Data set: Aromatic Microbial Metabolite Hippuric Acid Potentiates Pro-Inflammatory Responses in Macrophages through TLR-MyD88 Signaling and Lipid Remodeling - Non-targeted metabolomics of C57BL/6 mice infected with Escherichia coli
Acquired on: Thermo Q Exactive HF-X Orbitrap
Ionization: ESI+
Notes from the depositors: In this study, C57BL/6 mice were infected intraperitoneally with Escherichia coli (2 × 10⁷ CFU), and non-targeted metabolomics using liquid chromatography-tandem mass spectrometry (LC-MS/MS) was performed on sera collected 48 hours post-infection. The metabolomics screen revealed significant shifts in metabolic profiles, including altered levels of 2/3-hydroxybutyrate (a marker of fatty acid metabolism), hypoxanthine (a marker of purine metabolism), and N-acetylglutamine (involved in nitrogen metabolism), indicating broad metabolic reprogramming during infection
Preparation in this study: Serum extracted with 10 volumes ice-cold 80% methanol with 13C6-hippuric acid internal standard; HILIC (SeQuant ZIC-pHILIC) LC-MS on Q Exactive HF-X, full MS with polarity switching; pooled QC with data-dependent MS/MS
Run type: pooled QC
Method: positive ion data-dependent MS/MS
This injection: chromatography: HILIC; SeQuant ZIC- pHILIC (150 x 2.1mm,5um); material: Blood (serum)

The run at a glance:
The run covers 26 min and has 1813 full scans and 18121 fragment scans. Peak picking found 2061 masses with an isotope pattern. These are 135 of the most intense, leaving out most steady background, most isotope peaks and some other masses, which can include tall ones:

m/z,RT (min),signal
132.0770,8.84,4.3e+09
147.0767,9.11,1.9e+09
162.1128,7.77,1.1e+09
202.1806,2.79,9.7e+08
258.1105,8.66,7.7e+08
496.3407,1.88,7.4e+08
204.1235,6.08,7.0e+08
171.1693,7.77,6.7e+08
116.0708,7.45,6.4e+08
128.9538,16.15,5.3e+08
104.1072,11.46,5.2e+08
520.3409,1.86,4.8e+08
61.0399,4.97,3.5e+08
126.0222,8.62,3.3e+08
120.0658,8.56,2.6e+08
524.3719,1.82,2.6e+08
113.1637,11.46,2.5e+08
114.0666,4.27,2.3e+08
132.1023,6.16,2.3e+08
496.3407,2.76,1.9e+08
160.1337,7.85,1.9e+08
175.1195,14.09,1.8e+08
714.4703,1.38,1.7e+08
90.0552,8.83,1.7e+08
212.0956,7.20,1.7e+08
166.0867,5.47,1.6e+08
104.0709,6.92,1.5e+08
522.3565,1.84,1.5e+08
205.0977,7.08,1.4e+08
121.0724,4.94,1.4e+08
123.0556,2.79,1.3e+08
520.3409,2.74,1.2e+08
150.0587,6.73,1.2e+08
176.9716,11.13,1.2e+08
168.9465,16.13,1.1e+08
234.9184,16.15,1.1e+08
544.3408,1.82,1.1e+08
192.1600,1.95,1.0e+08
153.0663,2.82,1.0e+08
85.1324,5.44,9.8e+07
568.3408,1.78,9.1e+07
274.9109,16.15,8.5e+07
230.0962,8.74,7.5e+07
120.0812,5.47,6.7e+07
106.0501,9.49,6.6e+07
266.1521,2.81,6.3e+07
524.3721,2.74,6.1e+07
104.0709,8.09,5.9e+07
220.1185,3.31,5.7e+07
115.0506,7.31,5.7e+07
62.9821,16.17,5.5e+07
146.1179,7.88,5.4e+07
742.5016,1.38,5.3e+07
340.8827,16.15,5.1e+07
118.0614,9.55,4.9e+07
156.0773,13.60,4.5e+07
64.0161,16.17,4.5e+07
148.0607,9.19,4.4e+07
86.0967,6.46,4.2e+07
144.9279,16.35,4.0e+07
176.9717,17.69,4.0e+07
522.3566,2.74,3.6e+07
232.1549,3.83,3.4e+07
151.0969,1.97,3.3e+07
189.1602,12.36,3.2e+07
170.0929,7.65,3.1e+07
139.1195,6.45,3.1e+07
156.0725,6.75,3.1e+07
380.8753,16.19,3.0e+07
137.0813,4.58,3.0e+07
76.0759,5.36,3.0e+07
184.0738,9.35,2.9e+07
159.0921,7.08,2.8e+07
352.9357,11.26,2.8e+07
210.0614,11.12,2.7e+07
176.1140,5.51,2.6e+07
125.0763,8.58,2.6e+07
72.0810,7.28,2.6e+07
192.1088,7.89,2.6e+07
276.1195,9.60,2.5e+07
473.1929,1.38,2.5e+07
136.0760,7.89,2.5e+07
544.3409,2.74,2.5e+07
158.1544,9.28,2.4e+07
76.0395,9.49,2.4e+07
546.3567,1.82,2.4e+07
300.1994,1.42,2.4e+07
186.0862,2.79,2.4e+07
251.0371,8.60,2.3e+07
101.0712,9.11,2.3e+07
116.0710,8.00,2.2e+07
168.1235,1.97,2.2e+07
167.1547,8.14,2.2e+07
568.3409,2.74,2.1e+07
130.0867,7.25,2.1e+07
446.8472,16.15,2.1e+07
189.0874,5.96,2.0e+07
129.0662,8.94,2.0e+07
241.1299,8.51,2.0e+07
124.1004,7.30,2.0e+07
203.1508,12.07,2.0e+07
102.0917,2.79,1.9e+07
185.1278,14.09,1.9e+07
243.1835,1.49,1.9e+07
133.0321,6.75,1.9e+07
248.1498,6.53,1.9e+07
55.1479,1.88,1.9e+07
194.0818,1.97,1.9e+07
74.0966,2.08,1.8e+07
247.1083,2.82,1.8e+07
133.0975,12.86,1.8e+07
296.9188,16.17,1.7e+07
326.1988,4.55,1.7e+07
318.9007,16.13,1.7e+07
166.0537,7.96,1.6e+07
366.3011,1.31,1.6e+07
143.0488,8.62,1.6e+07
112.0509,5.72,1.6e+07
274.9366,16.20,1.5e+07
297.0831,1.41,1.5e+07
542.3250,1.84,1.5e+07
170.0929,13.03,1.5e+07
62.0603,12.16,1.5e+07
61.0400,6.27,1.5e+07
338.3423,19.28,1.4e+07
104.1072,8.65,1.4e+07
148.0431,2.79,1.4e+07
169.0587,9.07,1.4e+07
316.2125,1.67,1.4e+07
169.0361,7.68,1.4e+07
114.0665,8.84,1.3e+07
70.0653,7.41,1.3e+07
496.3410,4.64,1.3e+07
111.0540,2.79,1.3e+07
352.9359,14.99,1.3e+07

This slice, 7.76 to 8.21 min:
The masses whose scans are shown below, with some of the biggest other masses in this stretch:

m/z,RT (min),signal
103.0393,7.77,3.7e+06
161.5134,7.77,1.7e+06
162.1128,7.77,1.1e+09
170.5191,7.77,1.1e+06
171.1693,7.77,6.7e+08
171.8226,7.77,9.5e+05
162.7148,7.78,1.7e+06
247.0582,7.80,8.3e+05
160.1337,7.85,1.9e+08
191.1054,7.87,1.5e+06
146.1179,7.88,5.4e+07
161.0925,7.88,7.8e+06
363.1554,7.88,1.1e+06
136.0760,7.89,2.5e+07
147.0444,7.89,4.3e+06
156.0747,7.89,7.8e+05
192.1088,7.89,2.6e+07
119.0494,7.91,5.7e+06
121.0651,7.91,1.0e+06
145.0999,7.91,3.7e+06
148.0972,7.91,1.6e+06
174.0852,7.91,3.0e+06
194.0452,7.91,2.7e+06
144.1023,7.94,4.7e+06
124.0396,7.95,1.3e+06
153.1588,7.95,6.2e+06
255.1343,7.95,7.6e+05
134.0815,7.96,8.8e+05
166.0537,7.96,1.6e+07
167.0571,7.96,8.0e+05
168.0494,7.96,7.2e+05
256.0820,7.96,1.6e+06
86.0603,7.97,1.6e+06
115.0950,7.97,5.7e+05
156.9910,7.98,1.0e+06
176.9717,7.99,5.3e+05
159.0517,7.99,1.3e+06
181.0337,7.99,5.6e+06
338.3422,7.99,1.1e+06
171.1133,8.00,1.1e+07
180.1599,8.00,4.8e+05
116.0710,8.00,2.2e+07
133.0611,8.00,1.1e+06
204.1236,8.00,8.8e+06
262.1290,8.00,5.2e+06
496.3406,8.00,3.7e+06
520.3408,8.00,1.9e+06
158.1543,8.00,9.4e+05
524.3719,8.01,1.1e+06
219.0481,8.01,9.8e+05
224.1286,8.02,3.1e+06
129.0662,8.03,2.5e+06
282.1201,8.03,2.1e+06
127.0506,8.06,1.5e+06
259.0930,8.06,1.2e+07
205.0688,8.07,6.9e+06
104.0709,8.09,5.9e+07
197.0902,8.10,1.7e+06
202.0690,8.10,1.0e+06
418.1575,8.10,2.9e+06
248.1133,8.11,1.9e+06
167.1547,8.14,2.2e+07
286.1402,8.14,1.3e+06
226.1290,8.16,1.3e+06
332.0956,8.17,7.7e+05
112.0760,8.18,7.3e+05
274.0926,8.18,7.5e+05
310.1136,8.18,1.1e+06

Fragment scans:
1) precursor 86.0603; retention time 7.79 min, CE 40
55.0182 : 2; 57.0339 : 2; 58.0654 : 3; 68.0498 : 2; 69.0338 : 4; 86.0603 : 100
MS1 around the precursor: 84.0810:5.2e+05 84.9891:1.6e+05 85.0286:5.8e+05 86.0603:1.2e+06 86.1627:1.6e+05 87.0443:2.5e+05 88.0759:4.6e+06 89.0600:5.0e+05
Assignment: Ion formula C4H8NO+; adduct and structure open. Confidence 0.92.
Annotated peaks: 55.0182: C3H3O+; 57.0339: C3H5O+; 58.0654: C3H8N+; 68.0498: C4H6N+; 69.0338: C4H5O+; 86.0603: C4H8NO+ precursor

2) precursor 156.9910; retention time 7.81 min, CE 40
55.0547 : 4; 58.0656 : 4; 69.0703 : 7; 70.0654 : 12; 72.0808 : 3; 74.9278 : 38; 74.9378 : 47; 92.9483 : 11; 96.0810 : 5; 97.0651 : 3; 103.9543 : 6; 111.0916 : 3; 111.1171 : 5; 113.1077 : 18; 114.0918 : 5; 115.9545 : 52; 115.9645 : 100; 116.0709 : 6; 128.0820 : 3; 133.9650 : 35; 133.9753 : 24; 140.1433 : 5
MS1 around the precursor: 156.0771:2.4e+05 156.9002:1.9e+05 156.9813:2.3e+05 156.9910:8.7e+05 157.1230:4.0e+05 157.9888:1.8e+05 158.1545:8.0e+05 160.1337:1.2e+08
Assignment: Reads as inorganic or metal-containing ion. Confidence 0.80.

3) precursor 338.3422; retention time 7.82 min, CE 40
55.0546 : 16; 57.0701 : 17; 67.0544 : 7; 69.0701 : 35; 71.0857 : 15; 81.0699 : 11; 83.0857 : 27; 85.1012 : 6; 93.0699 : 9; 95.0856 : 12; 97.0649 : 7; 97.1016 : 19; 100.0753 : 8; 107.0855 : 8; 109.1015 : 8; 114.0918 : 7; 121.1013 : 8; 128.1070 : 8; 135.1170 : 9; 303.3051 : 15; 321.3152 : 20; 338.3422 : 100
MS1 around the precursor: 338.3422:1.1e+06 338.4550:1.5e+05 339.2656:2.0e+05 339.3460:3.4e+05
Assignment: [M+H]+ of FA 22:1 amide, C22H43NO; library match, given at the level the spectrum supports. Belongs to fatty acid amide.
Annotated peaks: 55.0546: C4H7+; 57.0701: C4H9+; 67.0544: C5H7+; 69.0701: C5H9+; 71.0857: C5H11+; 81.0699: C6H9+; 83.0857: C6H11+; 85.1012: C6H13+; 93.0699: C7H9+; 95.0856: C7H11+; 97.0649: C6H9O+; 97.1016: C7H13+; 100.0753: C5H10NO+; 107.0855: C8H11+; 109.1015: C8H13+; 114.0918: C6H12NO+; 121.1013: C9H13+; 128.1070: C7H14NO+; 135.1170: C10H15+; 303.3051: C22H39+; 321.3152: C22H41O+; 338.3422: C22H44NO+ precursor

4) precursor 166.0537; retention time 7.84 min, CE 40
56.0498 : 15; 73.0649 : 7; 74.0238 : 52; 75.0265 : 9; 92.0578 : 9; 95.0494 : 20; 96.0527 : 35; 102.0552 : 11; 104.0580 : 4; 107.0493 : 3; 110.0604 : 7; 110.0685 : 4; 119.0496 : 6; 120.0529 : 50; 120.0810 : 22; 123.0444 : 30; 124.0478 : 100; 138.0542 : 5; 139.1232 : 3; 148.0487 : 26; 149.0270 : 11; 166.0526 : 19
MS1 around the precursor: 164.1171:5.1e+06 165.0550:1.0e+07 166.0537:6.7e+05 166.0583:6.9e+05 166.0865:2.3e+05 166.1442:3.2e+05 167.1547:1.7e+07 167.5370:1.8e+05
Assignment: Ion formula probably C5H12NO3S+. A better scan would help confirm this. Much of the strong signal is not assigned to this ion. The spectrum may be mixed.

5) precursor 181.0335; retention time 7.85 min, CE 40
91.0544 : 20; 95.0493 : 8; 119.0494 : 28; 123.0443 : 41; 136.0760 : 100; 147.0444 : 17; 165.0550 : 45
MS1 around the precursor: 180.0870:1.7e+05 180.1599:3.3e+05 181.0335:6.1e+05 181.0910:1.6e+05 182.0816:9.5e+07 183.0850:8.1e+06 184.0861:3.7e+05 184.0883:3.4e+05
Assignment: By mass alone: 123.0443 C7H7O2+, 95.0493 C6H7O+, 91.0544 C7H7+. Formula: undetermined. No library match.

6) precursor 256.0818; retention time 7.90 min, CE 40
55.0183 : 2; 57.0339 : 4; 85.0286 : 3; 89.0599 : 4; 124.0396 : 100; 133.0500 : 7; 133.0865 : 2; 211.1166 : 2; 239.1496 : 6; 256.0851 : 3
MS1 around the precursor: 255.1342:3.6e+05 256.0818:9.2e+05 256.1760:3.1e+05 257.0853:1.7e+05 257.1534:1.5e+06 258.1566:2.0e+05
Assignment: Likely ribosylnicotinic acid, O=C([O-])c1ccc[n+](C2OC(CO)C(O)C2O)c1 (C11H14NO6, [M]+). Confidence 0.82. Class: Organooxygen compounds.
Annotated peaks: 57.0339: C3H5O+; 124.0396: C6H6NO2+ from *[n+]1cccc(C(=O)[O-])c1; 133.0500: C5H9O4+ from *C1OC(CO)C(O)C1O; 256.0851: C11H14NO6+ precursor
Possible structures for C11H13NO6 [M]+ (probability): ribosylnicotinic acid, O=C([O-])c1ccc[n+](C2OC(CO)C(O)C2O)c1 (0.82); other (0.18)

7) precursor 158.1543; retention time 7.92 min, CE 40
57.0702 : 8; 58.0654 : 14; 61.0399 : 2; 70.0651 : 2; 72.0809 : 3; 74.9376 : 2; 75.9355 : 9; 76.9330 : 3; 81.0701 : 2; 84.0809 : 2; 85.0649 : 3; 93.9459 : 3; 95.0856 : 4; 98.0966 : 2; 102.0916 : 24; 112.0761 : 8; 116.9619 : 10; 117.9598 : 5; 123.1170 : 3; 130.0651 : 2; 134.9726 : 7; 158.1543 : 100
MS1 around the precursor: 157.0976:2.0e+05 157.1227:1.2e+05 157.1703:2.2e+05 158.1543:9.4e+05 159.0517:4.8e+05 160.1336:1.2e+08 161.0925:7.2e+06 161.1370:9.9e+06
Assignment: Ion formula probably C9H20NO+. Confidence 0.59.
Annotated peaks: 57.0702: C4H9+; 58.0654: C3H8N+; 70.0651: C4H8N+; 72.0809: C4H10N+; 81.0701: C6H9+; 84.0809: C5H10N+; 85.0649: C5H9O+; 95.0856: C7H11+; 98.0966: C6H12N+; 102.0916: C5H12NO+; 123.1170: C9H15+; 158.1543: C9H20NO+ precursor

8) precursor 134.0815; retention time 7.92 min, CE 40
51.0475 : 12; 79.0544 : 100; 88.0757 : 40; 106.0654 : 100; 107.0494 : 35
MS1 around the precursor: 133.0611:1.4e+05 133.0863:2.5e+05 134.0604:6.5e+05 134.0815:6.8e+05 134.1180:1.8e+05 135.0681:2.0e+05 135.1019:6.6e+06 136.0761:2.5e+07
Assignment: Likely formula C5H11NO3 ([M+H]+, ion C5H12NO3+). The spectrum may be mixed.

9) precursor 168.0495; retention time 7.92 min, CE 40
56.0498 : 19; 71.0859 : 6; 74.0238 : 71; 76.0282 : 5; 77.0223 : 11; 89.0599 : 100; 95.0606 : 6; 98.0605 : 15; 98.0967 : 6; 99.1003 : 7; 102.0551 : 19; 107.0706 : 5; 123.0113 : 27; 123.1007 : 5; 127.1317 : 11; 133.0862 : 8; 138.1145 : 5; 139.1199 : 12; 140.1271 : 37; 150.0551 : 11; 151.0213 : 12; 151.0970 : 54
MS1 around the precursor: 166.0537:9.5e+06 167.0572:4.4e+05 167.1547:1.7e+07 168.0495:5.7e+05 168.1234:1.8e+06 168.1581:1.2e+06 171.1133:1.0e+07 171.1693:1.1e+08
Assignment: By mass alone: 102.0551 C4H8NO2+, 98.0605 C5H8NO+, 89.0599 C4H9O2+, 74.0238 C2H4NO2+, 56.0498 C3H6N+. Formula: undetermined. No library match. The spectrum may be mixed.

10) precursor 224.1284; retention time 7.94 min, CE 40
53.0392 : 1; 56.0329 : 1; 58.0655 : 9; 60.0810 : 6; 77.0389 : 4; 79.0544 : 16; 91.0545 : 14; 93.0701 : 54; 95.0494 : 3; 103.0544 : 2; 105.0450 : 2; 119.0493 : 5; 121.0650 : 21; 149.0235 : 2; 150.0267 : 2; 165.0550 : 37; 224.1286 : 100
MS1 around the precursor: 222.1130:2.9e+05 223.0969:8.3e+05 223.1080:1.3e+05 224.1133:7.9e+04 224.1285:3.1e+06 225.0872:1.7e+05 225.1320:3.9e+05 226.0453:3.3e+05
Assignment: Ion formula C12H18NO3+; adduct and structure open. Confidence 1.00.
Annotated peaks: 58.0655: C3H8N+; 60.0810: C3H10N+; 77.0389: C6H5+; 79.0544: C6H7+; 91.0545: C7H7+; 93.0701: C7H9+; 95.0494: C6H7O+; 119.0493: C8H7O+; 121.0650: C8H9O+; 165.0550: C9H9O3+; 224.1286: C12H18NO3+ precursor
Possible structures for C12H18NO3 [M]+ (probability): tyrosine betaine, C[N+](C)(C)C(Cc1ccc(O)cc1)C(=O)O (0.10); C[N+](C)(C)CC(OC(=O)O)c1ccccc1 (in silico) (0.05); other (0.85)

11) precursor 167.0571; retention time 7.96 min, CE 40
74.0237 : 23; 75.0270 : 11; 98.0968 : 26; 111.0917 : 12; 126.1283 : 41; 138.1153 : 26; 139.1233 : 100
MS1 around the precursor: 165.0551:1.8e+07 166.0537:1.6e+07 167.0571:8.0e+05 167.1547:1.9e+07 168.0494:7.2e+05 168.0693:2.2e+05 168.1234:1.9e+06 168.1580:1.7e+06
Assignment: Ion formula probably C5H12NO3S+. What was isolated is the M+1 isotope of that ion. The spectrum may be mixed.

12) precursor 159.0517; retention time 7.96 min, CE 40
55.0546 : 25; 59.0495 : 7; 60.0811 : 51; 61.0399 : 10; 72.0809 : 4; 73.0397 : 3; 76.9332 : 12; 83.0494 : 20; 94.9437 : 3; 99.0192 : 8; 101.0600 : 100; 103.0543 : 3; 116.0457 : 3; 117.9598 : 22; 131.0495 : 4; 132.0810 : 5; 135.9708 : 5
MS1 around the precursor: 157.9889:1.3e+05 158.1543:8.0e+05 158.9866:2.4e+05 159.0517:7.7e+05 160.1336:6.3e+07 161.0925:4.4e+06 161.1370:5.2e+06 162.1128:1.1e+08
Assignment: Ion formula probably C4H7N4O3+. This spectrum alone may not be enough to confirm it. Much of the strong signal is not assigned to this ion.

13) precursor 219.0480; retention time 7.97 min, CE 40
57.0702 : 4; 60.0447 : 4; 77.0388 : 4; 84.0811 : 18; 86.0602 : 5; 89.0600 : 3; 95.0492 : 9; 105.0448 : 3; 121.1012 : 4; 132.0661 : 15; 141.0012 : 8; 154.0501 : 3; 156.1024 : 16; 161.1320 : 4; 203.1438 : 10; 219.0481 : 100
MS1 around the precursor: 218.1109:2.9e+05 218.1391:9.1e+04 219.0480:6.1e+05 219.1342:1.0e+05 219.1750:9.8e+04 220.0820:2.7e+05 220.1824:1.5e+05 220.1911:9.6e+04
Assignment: Mass differences fit C6H6 to 141.0012. By mass alone: 154.0501 C7H8NO3+, 95.0492 C6H7O+, 89.0600 C4H9O2+, 77.0388 C6H5+, 60.0447 C2H6NO+. Formula: undetermined. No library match.

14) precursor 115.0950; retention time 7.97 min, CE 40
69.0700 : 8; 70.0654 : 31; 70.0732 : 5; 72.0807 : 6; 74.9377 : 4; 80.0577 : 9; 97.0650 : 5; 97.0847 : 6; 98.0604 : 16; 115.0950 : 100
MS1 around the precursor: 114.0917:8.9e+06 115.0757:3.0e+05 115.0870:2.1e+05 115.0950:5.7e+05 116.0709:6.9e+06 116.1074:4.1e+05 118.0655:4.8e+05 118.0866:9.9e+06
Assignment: Mass differences fit H2O to 97.0847, H2O + NH3 to 80.0577, CH3NO to 70.0732. Formula: undetermined. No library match.

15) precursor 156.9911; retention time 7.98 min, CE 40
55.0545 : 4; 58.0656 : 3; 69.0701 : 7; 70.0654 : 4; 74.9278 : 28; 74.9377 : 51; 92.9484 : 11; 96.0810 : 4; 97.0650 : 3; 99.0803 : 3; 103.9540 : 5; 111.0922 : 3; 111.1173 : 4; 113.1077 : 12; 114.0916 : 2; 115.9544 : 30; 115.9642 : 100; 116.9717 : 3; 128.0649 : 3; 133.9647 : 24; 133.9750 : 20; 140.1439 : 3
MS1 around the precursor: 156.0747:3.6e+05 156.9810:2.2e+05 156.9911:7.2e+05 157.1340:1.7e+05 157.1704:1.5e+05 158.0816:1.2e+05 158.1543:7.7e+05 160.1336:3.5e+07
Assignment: Reads as inorganic or metal-containing ion. Confidence 0.80. The spectrum may be mixed.

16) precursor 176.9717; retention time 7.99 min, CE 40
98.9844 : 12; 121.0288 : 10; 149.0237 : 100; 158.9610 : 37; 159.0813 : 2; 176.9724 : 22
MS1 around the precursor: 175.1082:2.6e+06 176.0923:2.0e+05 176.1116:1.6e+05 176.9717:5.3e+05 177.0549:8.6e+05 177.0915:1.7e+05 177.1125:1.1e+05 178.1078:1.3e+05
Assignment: Ion formula probably CH7O6P2+. This spectrum alone may not be enough to confirm it. Much of the strong signal is not assigned to this ion. The spectrum may be mixed.

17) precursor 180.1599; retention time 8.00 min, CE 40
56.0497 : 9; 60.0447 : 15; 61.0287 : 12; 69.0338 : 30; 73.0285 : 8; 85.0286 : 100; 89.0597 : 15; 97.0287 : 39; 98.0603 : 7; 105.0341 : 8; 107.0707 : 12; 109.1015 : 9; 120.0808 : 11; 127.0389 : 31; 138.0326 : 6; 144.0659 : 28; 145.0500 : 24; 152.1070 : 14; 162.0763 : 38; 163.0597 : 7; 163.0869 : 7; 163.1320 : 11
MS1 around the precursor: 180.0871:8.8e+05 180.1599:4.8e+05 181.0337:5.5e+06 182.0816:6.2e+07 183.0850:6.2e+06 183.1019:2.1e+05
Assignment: By mass alone: 107.0707 C4H11O3+. Formula: undetermined. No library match. The spectrum may be mixed.

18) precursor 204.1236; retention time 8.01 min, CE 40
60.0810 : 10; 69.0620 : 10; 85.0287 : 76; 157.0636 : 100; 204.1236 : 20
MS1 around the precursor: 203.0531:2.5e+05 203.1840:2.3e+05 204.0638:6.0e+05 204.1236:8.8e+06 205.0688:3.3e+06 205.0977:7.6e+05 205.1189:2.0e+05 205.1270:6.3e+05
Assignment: Ion formula C9H18NO4+; adduct and structure open.

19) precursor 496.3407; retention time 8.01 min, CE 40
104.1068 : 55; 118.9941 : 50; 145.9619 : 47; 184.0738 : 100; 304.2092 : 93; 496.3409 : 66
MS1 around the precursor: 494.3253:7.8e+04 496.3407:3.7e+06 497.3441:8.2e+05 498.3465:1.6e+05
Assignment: Level 3: LPC 16:0 | C24H50NO7P | [M+H]+.
Annotated peaks: 104.1068: C5H14NO+; 184.0738: C5H15NO4P+; 496.3409: C24H51NO7P+ precursor

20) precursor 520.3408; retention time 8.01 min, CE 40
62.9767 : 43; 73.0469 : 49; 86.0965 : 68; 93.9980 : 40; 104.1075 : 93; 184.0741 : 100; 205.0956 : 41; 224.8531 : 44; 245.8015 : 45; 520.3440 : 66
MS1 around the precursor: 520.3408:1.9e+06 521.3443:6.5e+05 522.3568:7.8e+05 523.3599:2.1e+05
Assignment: Lipid: LPC 18:2 (C26H50NO7P, [M+H]+). The chain is known only by its carbons and double bonds.
Annotated peaks: 86.0965: C5H12N+; 104.1075: C5H14NO+; 184.0741: C5H15NO4P+; 520.3440: C26H51NO7P+ precursor

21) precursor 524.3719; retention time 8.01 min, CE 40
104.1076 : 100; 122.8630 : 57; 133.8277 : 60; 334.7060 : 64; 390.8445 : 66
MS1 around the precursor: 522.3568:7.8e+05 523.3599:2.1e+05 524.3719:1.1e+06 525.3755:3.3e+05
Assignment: Ion formula C26H55NO7P+; adduct and structure open. Much of the strong signal is not assigned to this ion.

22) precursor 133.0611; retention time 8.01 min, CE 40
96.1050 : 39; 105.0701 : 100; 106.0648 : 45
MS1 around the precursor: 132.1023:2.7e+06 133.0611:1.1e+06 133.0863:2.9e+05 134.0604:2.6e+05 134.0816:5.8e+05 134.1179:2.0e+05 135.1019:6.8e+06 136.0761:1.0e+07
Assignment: Ion formula probably C4H9N2O3+.

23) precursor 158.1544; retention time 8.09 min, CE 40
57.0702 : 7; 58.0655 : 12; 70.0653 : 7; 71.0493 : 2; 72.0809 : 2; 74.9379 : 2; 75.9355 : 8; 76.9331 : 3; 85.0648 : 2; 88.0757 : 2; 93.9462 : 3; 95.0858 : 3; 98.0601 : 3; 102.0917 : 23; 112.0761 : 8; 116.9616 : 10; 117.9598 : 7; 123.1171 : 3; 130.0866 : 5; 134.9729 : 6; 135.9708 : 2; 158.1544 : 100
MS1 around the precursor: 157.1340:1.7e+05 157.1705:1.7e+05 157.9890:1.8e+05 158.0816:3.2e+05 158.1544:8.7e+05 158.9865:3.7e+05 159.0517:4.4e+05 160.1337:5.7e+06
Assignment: Ion formula probably C9H20NO+. Confidence 0.59.
Annotated peaks: 57.0702: C4H9+; 58.0655: C3H8N+; 70.0653: C4H8N+; 71.0493: C4H7O+; 72.0809: C4H10N+; 85.0648: C5H9O+; 88.0757: C4H10NO+; 95.0858: C7H11+; 102.0917: C5H12NO+; 123.1171: C9H15+; 158.1544: C9H20NO+ precursor

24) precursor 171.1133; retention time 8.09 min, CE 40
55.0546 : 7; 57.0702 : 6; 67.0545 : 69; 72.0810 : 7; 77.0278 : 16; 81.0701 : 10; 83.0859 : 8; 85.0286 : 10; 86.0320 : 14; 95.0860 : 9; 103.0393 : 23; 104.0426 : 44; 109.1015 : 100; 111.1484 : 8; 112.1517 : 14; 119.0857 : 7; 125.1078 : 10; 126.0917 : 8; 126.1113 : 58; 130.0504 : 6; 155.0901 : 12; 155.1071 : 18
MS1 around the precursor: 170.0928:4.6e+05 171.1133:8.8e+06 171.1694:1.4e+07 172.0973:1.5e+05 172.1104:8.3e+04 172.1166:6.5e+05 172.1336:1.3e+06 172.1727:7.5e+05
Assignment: Likely formula C8H14N2O2 ([M+H]+, ion C8H15N2O2+). Much of the strong signal is not assigned to this ion. The spectrum may be mixed.

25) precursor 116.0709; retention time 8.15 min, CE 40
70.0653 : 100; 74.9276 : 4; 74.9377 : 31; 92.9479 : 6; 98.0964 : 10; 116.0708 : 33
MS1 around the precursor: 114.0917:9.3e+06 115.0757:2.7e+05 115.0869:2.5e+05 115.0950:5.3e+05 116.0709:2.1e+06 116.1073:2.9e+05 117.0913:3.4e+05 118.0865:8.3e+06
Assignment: Likely Proline, O=C(O)C1CCCN1 or a close isomer (C5H9NO2, [M+H]+). Confidence 0.85. Class: Carboxylic acids and derivatives.
Annotated peaks: 70.0653: C4H8N+; 116.0708: C5H10NO2+ precursor
Possible structures for C5H9NO2 [M+H]+ (probability): Proline, O=C(O)C1CCCN1 (0.47); other (0.53)

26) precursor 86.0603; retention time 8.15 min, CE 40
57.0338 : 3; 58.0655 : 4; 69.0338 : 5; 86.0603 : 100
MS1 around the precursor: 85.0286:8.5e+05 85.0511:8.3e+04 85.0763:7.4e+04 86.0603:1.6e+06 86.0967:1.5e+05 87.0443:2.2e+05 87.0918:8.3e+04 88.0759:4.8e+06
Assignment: Likely formula C4H7NO ([M+H]+, ion C4H8NO+). A better scan would help confirm this. Confidence 0.83.
Annotated peaks: 57.0338: C3H5O+; 58.0655: C3H8N+; 69.0338: C4H5O+; 86.0603: C4H8NO+ precursor
Possible structures for C4H7NO [M+H]+ (probability): Methacrylamide, C=C(C)C(N)=O (0.08); 2-(aminomethyl)prop-2-enal, C=C(C=O)CN (0.03); cyclopropanecarboxamide, NC(=O)C1CC1 (0.03); 3-ethenyloxiran-2-amine, C=CC1OC1N (0.03); other (0.83)

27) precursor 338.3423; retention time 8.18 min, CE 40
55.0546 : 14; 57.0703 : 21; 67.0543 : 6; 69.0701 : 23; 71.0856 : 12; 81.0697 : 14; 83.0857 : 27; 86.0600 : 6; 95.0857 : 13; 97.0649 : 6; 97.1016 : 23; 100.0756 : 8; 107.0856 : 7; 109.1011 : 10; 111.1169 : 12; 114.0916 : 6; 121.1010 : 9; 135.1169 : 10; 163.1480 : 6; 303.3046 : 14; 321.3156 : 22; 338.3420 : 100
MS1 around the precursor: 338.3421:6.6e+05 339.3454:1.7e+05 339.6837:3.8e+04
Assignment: Likely formula C22H43NO ([M+H]+, ion C22H44NO+). Confidence 0.93. Class: Fatty Acyls.
Annotated peaks: 55.0546: C4H7+; 57.0703: C4H9+; 67.0543: C5H7+; 69.0701: C5H9+; 71.0856: C5H11+; 81.0697: C6H9+; 83.0857: C6H11+; 86.0600: C4H8NO+; 95.0857: C7H11+; 97.0649: C6H9O+; 97.1016: C7H13+; 100.0756: C5H10NO+; 107.0856: C8H11+; 109.1011: C8H13+; 111.1169: C8H15+; 114.0916: C6H12NO+; 121.1010: C9H13+; 135.1169: C10H15+; 163.1480: C12H19+; 303.3046: C22H39+; 321.3156: C22H41O+; 338.3420: C22H44NO+ precursor

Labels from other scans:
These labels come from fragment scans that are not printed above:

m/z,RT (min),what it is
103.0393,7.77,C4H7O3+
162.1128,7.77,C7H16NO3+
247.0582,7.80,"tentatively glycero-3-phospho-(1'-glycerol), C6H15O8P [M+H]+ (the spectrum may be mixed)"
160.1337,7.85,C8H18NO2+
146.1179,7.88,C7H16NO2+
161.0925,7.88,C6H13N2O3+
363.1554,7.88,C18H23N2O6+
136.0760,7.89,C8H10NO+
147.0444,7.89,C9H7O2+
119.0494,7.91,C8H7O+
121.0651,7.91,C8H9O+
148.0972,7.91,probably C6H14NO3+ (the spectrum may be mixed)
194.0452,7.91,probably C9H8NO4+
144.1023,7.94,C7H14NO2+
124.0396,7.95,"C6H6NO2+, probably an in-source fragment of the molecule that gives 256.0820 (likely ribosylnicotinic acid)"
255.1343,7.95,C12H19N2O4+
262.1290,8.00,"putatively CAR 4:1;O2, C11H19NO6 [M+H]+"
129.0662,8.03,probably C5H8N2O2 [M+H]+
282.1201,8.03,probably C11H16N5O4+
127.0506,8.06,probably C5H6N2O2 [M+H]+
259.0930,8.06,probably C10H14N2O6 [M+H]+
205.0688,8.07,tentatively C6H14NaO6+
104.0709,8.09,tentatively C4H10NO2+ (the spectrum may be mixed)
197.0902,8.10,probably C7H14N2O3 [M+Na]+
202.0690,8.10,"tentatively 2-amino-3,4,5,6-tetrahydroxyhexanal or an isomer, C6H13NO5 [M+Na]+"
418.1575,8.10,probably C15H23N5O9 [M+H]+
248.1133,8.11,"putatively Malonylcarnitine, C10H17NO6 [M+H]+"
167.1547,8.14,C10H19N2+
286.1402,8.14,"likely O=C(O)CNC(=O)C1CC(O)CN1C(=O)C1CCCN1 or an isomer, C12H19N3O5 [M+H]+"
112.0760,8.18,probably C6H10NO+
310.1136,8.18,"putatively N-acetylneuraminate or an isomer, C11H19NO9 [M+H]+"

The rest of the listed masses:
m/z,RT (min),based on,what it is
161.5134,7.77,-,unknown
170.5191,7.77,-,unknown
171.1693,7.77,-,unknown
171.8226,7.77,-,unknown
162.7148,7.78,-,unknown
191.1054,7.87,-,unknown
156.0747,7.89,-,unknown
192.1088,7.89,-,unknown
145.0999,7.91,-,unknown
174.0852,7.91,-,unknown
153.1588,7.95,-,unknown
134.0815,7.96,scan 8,probably C5H11NO3 [M+H]+ (the spectrum may be mixed)
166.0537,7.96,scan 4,tentatively C5H12NO3S+ (the spectrum may be mixed)
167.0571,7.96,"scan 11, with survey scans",probably an isotope peak of 166.0537
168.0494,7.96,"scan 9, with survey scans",probably an isotope peak of 166.0537
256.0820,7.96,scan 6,"likely ribosylnicotinic acid, C11H14NO6 [M]+"
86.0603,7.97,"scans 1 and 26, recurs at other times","probably C4H7NO [M+H]+ (perhaps background, or a peak's tail)"
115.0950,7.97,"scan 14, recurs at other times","unknown (perhaps background, or a peak's tail)"
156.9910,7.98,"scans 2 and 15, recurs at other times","probably an inorganic or metal-containing ion (perhaps background, or a peak's tail)"
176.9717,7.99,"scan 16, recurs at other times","tentatively CH7O6P2+ (the spectrum may be mixed) (perhaps background, or a peak's tail)"
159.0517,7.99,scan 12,tentatively C4H7N4O3+ (the spectrum may be mixed)
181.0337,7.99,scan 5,unknown
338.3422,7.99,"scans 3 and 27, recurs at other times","putatively FA 22:1 amide, C22H43NO [M+H]+, usually a lab contaminant (perhaps background, or a peak's tail)"
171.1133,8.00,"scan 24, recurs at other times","probably C8H14N2O2 [M+H]+ (the spectrum may be mixed) (perhaps background, or a peak's tail)"
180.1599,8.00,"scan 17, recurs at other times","unknown (perhaps background, or a peak's tail)"
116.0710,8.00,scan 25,"likely Proline or an isomer, C5H9NO2 [M+H]+"
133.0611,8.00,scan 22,tentatively C4H9N2O3+
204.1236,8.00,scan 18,probably C9H18NO4+
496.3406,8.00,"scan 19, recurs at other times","LPC 16:0, C24H50NO7P [M+H]+ (perhaps background, or a peak's tail)"
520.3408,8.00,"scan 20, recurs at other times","LPC 18:2, C26H50NO7P [M+H]+ (perhaps background, or a peak's tail)"
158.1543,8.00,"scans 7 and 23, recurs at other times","tentatively C9H20NO+ (perhaps background, or a peak's tail)"
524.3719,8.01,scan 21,probably C26H55NO7P+ (the spectrum may be mixed)
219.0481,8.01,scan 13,unknown
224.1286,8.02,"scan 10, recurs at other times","C12H18NO3+ (perhaps background, or a peak's tail)"
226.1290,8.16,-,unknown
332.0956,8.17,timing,probably [M+Na]+ of the molecule that gives 310.1136 (putatively N-acetylneuraminate or an isomer)
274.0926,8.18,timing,probably [M+H-2H2O]+ of the molecule that gives 310.1136 (putatively N-acetylneuraminate or an isomer)

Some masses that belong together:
- At 7.96 min, 2 masses probably come from one molecule, likely ribosylnicotinic acid (C11H14NO6): 256.0820 [M]+ and 124.0396 fragment.
- At 8.18 min, 3 masses probably come from one molecule, putatively N-acetylneuraminate or an isomer (C11H19NO9): 310.1136 [M+H]+, 332.0956 [M+Na]+ and 274.0926 [M+H-2H2O]+.